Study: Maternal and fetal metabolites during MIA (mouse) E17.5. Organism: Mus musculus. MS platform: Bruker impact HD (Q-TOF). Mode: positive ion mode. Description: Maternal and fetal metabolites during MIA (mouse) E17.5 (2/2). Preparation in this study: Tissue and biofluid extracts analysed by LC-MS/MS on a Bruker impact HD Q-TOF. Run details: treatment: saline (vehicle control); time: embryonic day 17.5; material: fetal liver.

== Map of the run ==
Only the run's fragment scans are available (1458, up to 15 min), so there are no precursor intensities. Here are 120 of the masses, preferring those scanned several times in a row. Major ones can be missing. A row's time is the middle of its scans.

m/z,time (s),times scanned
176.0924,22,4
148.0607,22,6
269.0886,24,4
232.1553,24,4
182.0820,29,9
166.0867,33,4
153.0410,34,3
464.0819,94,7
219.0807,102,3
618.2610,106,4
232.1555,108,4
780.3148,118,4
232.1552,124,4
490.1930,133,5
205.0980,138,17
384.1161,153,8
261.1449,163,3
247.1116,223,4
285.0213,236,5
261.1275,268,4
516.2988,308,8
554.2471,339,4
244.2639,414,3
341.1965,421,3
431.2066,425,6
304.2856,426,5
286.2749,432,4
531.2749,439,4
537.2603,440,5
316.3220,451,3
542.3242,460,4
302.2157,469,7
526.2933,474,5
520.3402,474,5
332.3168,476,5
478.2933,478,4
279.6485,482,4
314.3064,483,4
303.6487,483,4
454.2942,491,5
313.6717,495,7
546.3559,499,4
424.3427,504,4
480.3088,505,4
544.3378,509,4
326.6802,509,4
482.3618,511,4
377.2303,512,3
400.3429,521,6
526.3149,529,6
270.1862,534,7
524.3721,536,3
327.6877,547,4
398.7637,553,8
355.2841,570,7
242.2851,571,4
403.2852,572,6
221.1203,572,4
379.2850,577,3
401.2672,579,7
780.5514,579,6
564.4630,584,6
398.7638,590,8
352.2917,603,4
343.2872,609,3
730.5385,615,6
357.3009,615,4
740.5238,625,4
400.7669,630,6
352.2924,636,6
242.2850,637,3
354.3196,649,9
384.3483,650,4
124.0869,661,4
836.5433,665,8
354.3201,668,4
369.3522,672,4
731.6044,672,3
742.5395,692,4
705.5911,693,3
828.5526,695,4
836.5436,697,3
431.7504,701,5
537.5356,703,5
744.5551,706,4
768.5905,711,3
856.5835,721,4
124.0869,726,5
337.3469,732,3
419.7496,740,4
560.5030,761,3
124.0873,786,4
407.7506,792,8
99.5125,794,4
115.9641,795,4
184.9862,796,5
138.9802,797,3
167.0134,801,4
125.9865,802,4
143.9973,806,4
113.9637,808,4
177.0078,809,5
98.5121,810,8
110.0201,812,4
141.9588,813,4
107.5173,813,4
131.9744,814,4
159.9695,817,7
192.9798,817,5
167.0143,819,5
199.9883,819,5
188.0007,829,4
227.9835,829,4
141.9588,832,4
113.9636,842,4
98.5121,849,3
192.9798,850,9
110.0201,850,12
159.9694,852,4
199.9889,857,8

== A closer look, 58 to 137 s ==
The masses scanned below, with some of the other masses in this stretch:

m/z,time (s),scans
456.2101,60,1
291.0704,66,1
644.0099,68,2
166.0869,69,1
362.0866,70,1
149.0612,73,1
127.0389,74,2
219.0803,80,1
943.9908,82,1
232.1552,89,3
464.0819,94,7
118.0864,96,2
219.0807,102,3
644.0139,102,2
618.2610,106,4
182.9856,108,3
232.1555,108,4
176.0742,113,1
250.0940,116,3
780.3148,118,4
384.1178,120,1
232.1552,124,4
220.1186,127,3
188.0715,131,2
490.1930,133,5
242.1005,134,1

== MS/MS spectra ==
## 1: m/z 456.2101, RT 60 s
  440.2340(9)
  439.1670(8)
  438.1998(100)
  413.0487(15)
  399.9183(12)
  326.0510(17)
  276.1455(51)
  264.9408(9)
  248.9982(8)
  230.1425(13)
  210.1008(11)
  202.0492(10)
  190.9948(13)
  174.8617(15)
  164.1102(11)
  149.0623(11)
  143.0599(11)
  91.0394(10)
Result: Neutral losses: H2O to 438.1998, C6H12O6 to 276.1455. By mass alone: 91.0394 C3H7O3+.

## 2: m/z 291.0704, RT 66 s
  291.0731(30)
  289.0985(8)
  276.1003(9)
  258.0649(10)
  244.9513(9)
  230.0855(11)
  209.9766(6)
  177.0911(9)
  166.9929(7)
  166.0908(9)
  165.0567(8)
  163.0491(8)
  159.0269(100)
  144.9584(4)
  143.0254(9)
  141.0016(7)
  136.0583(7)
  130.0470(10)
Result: Likely Inosine, O=c1nc[nH]c2c1ncn2C1OC(CO)C(O)C1O (C10H12N4O5, [M+Na]+). (p = 0.85). Class: Purine nucleosides. Another ion of the same compound would help confirm this.
Assigned peaks: m/z 291.0731 C10H12N4NaO5+ precursor; m/z 163.0491 C6H8N2NaO2+

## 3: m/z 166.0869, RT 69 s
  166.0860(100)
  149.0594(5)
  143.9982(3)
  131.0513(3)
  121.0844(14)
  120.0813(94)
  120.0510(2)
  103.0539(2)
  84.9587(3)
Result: Best ion formula, uncertain: C9H12NO2+. This scan alone may not settle the call. (p = 0.79).
Structure candidates, most likely first: Cinnamic acid, O=C(O)C=Cc1ccccc1 as [M+NH4]+ 0.21; Phenylalanine, NC(Cc1ccccc1)C(=O)O as [M+H]+ 0.05; other 0.74
Assigned peaks: m/z 166.0860 C9H12NO2+ precursor; m/z 149.0594 C9H9O2+ (loss of NH3); m/z 120.0813 C8H10N+ (loss of CH2O2)

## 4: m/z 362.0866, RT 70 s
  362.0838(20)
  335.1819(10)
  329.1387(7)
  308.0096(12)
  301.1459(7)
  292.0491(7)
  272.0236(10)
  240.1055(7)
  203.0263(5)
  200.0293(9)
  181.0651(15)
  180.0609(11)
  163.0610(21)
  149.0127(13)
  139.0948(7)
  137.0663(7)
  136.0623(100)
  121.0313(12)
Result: Best ion formula, uncertain: C11H17N5O7P+. This scan alone may not settle the call. (p = 0.71).
Structure candidates for C11H16N5O7P [M+H]+, most likely first: COP(=O)(O)OCC1OC(n2cnc3c(N)ncnc32)C(O)C1O 0.08; COCC1OC(n2cnc3c(N)ncnc32)C(O)C1OP(=O)(O)O 0.06; Nc1ncnc2c1ncn2C1OC(COP(=O)(O)CO)C(O)C1O 0.03; 2'-O-methyladenosine 5'-monophosphate, COC1C(O)C(COP(=O)(O)O)OC1n1cnc2c(N)ncnc21 0.03; COC1C(OP(=O)(O)O)C(CO)OC1n1cnc2c(N)ncnc21 0.03; other 0.77
Assigned peaks: m/z 362.0838 C11H17N5O7P+ precursor; m/z 136.0623 C5H6N5+

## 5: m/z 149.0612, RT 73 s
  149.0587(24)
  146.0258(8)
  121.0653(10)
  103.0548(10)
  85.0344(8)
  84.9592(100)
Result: Neutral losses: CO to 121.0653. By mass alone: 103.0548 C8H7+.

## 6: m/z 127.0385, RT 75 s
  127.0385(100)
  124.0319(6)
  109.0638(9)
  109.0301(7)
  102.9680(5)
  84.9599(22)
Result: Best ion formula, uncertain: C6H7O3+. This spectrum alone may not be enough to confirm it.

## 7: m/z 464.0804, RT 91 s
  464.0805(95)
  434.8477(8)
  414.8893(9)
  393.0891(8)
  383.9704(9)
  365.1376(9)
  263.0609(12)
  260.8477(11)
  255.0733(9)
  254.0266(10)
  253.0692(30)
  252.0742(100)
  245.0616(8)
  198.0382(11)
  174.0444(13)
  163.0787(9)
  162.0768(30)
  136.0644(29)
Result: N(6)-(1,2-dicarboxyethyl)-AMP, O=C(O)CC(Nc1ncnc2c1ncn2C1OC(COP(=O)(O)O)C(O)C1O)C(=O)O; C14H18N5O11P, [M+H]+. No standard was run. (p = 0.95). Class: Purine nucleotides.
Structure candidates for C14H18N5O11P [M+H]+, most likely first: N(6)-(1,2-dicarboxyethyl)-AMP, O=C(O)CC(Nc1ncnc2c1ncn2C1OC(COP(=O)(O)O)C(O)C1O)C(=O)O 0.95; other 0.05
Assigned peaks: m/z 464.0805 C14H19N5O11P+ precursor; m/z 253.0692 C6H14N4O5P+

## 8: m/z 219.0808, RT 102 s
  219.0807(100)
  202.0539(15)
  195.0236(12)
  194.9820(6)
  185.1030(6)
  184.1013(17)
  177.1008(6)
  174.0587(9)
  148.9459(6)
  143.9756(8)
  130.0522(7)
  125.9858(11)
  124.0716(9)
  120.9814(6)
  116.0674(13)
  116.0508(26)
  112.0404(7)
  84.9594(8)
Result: Best ion formula, uncertain: C8H15N2O3S+. This spectrum alone may not be enough to confirm it.

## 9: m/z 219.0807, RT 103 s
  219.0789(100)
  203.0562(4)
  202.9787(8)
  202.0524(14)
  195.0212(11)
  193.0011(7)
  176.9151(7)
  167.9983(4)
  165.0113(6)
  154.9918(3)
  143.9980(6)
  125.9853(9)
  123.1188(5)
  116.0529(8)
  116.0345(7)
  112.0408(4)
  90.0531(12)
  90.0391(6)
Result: Best ion formula, uncertain: C8H15N2O3S+. This spectrum alone may not be enough to confirm it.

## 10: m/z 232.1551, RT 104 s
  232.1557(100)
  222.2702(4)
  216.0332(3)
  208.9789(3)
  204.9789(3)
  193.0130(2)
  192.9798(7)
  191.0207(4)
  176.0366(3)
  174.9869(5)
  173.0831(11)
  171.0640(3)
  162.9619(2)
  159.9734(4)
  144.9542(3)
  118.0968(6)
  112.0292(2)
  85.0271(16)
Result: Best ion formula, uncertain: C11H22NO4+.

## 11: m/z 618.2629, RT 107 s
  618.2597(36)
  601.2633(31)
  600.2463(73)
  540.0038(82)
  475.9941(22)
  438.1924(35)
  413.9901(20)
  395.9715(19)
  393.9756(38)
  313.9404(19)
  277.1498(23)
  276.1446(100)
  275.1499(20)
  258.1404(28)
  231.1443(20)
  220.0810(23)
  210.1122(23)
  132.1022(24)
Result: No confident match or formula.

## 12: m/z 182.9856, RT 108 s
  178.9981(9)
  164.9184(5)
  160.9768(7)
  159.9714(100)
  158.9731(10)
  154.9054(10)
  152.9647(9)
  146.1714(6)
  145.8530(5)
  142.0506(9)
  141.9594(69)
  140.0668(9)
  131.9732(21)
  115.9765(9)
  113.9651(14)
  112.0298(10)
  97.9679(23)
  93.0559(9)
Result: Reads as inorganic or metal-containing ion. (p = 0.80)

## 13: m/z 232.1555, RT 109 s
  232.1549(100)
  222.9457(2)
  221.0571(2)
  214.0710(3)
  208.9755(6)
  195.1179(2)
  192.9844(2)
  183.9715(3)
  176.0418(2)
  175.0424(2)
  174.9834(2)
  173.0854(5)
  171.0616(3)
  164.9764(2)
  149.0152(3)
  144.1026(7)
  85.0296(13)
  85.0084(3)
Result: Best ion formula, uncertain: C11H22NO4+.

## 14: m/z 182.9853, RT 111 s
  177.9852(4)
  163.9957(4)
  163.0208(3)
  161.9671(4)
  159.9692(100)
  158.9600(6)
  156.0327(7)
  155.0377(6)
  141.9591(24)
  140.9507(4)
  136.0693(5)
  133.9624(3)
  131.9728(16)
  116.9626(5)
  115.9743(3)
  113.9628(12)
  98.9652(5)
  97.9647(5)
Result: Reads as inorganic or metal-containing ion. (p = 0.80)

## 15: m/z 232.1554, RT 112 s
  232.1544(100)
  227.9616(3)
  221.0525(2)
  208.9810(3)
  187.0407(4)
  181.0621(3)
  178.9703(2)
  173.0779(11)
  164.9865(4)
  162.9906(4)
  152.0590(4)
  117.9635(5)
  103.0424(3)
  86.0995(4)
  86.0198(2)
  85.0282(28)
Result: Best ion formula, uncertain: C11H22NO4+.

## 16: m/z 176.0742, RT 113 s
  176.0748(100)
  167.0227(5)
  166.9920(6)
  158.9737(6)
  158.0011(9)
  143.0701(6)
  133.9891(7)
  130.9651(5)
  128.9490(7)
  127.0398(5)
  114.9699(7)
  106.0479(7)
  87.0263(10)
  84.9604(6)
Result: Best ion formula, uncertain: C7H14NO2S+. This spectrum alone may not be enough to confirm it.

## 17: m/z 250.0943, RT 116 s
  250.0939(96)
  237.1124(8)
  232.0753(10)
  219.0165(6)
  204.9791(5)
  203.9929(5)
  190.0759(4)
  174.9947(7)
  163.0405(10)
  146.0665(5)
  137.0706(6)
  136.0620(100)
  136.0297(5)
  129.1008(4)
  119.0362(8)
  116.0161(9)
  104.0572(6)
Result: No annotation.

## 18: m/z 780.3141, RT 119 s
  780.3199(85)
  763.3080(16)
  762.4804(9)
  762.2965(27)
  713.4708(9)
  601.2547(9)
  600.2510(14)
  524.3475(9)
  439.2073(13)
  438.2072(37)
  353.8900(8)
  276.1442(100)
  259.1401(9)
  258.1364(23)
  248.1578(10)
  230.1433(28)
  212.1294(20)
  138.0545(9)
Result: Best ion formula, uncertain: C30H54NO22+. (p = 0.55).
Assigned peaks: m/z 780.3199 C30H54NO22+ precursor; m/z 763.3080 C30H53NO21+•; m/z 600.2510 C24H42NO16+; m/z 524.3475 C25H50NO10+; m/z 276.1442 C12H22NO6+; m/z 248.1578 C19H20+•; m/z 212.1294 C11H18NO3+; m/z 138.0545 C7H8NO2+

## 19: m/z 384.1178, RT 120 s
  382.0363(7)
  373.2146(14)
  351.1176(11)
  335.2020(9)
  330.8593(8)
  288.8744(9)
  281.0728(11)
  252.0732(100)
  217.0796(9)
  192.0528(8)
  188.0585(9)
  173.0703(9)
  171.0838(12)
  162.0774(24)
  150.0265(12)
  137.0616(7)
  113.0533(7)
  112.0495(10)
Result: [M+H]+ of C14H17N5O8; a weak lead is S-N6-succinyladenosine, O=C(O)CC(Nc1ncnc2c1ncn2C1OC(CO)C(O)C1O)C(=O)O or something close to it. (p = 0.58).
Structure candidates for C14H17N5O8 [M+H]+, most likely first: S-N6-succinyladenosine, O=C(O)CC(Nc1ncnc2c1ncn2C1OC(CO)C(O)C1O)C(=O)O 0.44; other 0.56
Assigned peaks: m/z 281.0728 C7H13N4O8+; m/z 252.0732 C9H10N5O4+; m/z 192.0528 C7H6N5O2+; m/z 173.0703 C10H9N2O+

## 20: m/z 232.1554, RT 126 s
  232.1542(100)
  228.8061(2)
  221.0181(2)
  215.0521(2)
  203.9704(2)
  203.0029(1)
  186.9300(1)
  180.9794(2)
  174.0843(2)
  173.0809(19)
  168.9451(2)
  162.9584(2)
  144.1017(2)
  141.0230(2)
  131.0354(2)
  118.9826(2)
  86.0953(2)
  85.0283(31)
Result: Fragments are those of a acylcarnitine. Mass fits CAR 4:0, C11H21NO4, as [M+H]+.
Assigned peaks: m/z 232.1542 C11H22NO4+ precursor; m/z 173.0809 C8H13O4+ (loss of C3H9N); m/z 144.1017 C7H14NO2+ (loss of C4H8O2); m/z 85.0283 C4H5O2+

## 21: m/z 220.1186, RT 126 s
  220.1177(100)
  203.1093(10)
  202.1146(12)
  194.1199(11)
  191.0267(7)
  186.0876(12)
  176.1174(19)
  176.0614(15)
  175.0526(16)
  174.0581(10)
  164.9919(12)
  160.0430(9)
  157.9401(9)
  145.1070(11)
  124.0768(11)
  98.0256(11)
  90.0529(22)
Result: Best ion formula, uncertain: C9H18NO5+.

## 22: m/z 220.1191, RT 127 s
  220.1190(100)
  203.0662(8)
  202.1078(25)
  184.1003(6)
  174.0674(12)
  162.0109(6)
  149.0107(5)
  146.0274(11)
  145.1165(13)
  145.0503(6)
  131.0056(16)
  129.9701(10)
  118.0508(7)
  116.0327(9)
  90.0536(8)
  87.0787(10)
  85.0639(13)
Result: [M+H]+ of C9H17NO5; a weak lead is pantothenic acid, CC(C)(CO)C(O)C(=O)NCCC(=O)O or something close to it.

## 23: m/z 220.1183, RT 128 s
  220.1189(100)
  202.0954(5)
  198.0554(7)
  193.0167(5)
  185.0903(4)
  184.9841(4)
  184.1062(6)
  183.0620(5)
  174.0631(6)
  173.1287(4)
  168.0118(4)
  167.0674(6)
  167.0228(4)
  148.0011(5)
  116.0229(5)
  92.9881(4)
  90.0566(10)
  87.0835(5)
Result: Best ion formula, uncertain: C9H18NO5+.

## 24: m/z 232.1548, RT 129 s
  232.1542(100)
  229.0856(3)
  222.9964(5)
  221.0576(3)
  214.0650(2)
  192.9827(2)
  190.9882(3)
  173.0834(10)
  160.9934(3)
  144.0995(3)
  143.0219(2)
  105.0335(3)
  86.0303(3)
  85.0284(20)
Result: Ion formula C11H22NO4+; adduct and structure open.

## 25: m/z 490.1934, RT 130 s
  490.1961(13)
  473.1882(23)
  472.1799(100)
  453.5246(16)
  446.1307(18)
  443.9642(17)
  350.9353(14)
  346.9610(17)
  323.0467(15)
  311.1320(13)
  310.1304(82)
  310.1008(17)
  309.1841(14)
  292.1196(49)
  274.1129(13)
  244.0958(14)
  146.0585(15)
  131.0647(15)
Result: Best ion formula, uncertain: C21H32NO12+. (p = 0.53).
Assigned peaks: m/z 490.1961 C21H32NO12+ precursor; m/z 473.1882 C21H31NO11+•; m/z 472.1799 C21H30NO11+ (loss of H2O); m/z 446.1307 C18H24NO12+ (loss of C3H8); m/z 323.0467 C10H13NO11+•; m/z 310.1304 C15H20NO6+; m/z 292.1196 C15H18NO5+; m/z 274.1129 C8H20NO9+; m/z 244.0958 C14H14NO3+

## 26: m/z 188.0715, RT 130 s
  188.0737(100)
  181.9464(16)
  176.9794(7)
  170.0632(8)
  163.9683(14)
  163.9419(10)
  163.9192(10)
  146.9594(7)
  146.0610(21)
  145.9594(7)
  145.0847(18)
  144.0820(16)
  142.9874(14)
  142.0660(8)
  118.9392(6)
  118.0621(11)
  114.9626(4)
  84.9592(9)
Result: Neutral losses: C2H2O to 146.0610, CO2 to 144.0820, CH2O2 to 142.0660. By mass alone: 144.0820 C10H10N+, 142.0660 C10H8N+.

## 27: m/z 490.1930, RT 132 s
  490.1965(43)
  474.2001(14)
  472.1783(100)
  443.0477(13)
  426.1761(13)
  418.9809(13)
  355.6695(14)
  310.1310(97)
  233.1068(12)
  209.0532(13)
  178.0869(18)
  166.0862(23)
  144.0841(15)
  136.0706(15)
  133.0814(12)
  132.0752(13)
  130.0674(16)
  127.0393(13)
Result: Best ion formula, uncertain: C21H32NO12+.

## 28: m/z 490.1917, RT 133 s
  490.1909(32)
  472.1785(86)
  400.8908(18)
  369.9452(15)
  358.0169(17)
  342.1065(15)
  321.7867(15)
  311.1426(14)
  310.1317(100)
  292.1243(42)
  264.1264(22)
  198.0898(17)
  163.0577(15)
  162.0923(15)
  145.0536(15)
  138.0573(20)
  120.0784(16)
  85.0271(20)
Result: Best ion formula, uncertain: C21H32NO12+. This scan alone may not settle the call.

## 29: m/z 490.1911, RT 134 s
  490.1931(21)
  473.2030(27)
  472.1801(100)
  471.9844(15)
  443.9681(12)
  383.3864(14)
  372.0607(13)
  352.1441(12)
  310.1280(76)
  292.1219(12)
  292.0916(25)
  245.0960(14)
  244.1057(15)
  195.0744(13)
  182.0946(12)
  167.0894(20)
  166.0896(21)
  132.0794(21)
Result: Neutral losses: H2O to 472.1801, C6H12O6 to 310.1280. Tentative formulas, best first: C23H33NNaO7S+ 0.15.

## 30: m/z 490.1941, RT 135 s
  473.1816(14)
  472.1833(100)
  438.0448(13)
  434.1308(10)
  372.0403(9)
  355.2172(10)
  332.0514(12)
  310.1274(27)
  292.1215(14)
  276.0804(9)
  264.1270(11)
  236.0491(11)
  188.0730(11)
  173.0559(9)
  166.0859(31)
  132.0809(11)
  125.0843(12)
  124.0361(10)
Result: Neutral losses: H2O to 472.1833, C12H20O10 to 166.0859. By mass alone: 132.0809 C9H10N+.

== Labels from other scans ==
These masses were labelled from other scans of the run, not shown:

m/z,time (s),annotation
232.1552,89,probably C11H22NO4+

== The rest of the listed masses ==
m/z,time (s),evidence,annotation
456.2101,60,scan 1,unassigned
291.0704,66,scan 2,"likely Inosine, C10H12N4O5 [M+Na]+"
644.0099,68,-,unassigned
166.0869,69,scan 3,tentatively C9H12NO2+
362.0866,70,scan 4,tentatively C11H17N5O7P+
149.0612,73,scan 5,unassigned
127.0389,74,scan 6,tentatively C6H7O3+
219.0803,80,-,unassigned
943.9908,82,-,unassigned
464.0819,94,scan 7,"N(6)-(1,2-dicarboxyethyl)-AMP, C14H18N5O11P [M+H]+"
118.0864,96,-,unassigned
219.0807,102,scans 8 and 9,tentatively C8H15N2O3S+
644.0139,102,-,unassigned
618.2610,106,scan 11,unassigned
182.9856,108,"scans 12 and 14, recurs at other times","probably an inorganic or metal-containing ion (perhaps background, or a peak's tail)"
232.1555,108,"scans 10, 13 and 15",tentatively C11H22NO4+
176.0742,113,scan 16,tentatively C7H14NO2S+
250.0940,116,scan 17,unassigned
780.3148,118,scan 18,tentatively C30H54NO22+
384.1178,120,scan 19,"tentatively S-N6-succinyladenosine or an isomer, C14H17N5O8 [M+H]+"
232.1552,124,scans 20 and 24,"CAR 4:0, C11H21NO4 [M+H]+"
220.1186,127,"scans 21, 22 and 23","tentatively pantothenic acid or an isomer, C9H17NO5 [M+H]+"
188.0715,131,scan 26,unassigned
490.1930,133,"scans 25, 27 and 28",tentatively C21H32NO12+
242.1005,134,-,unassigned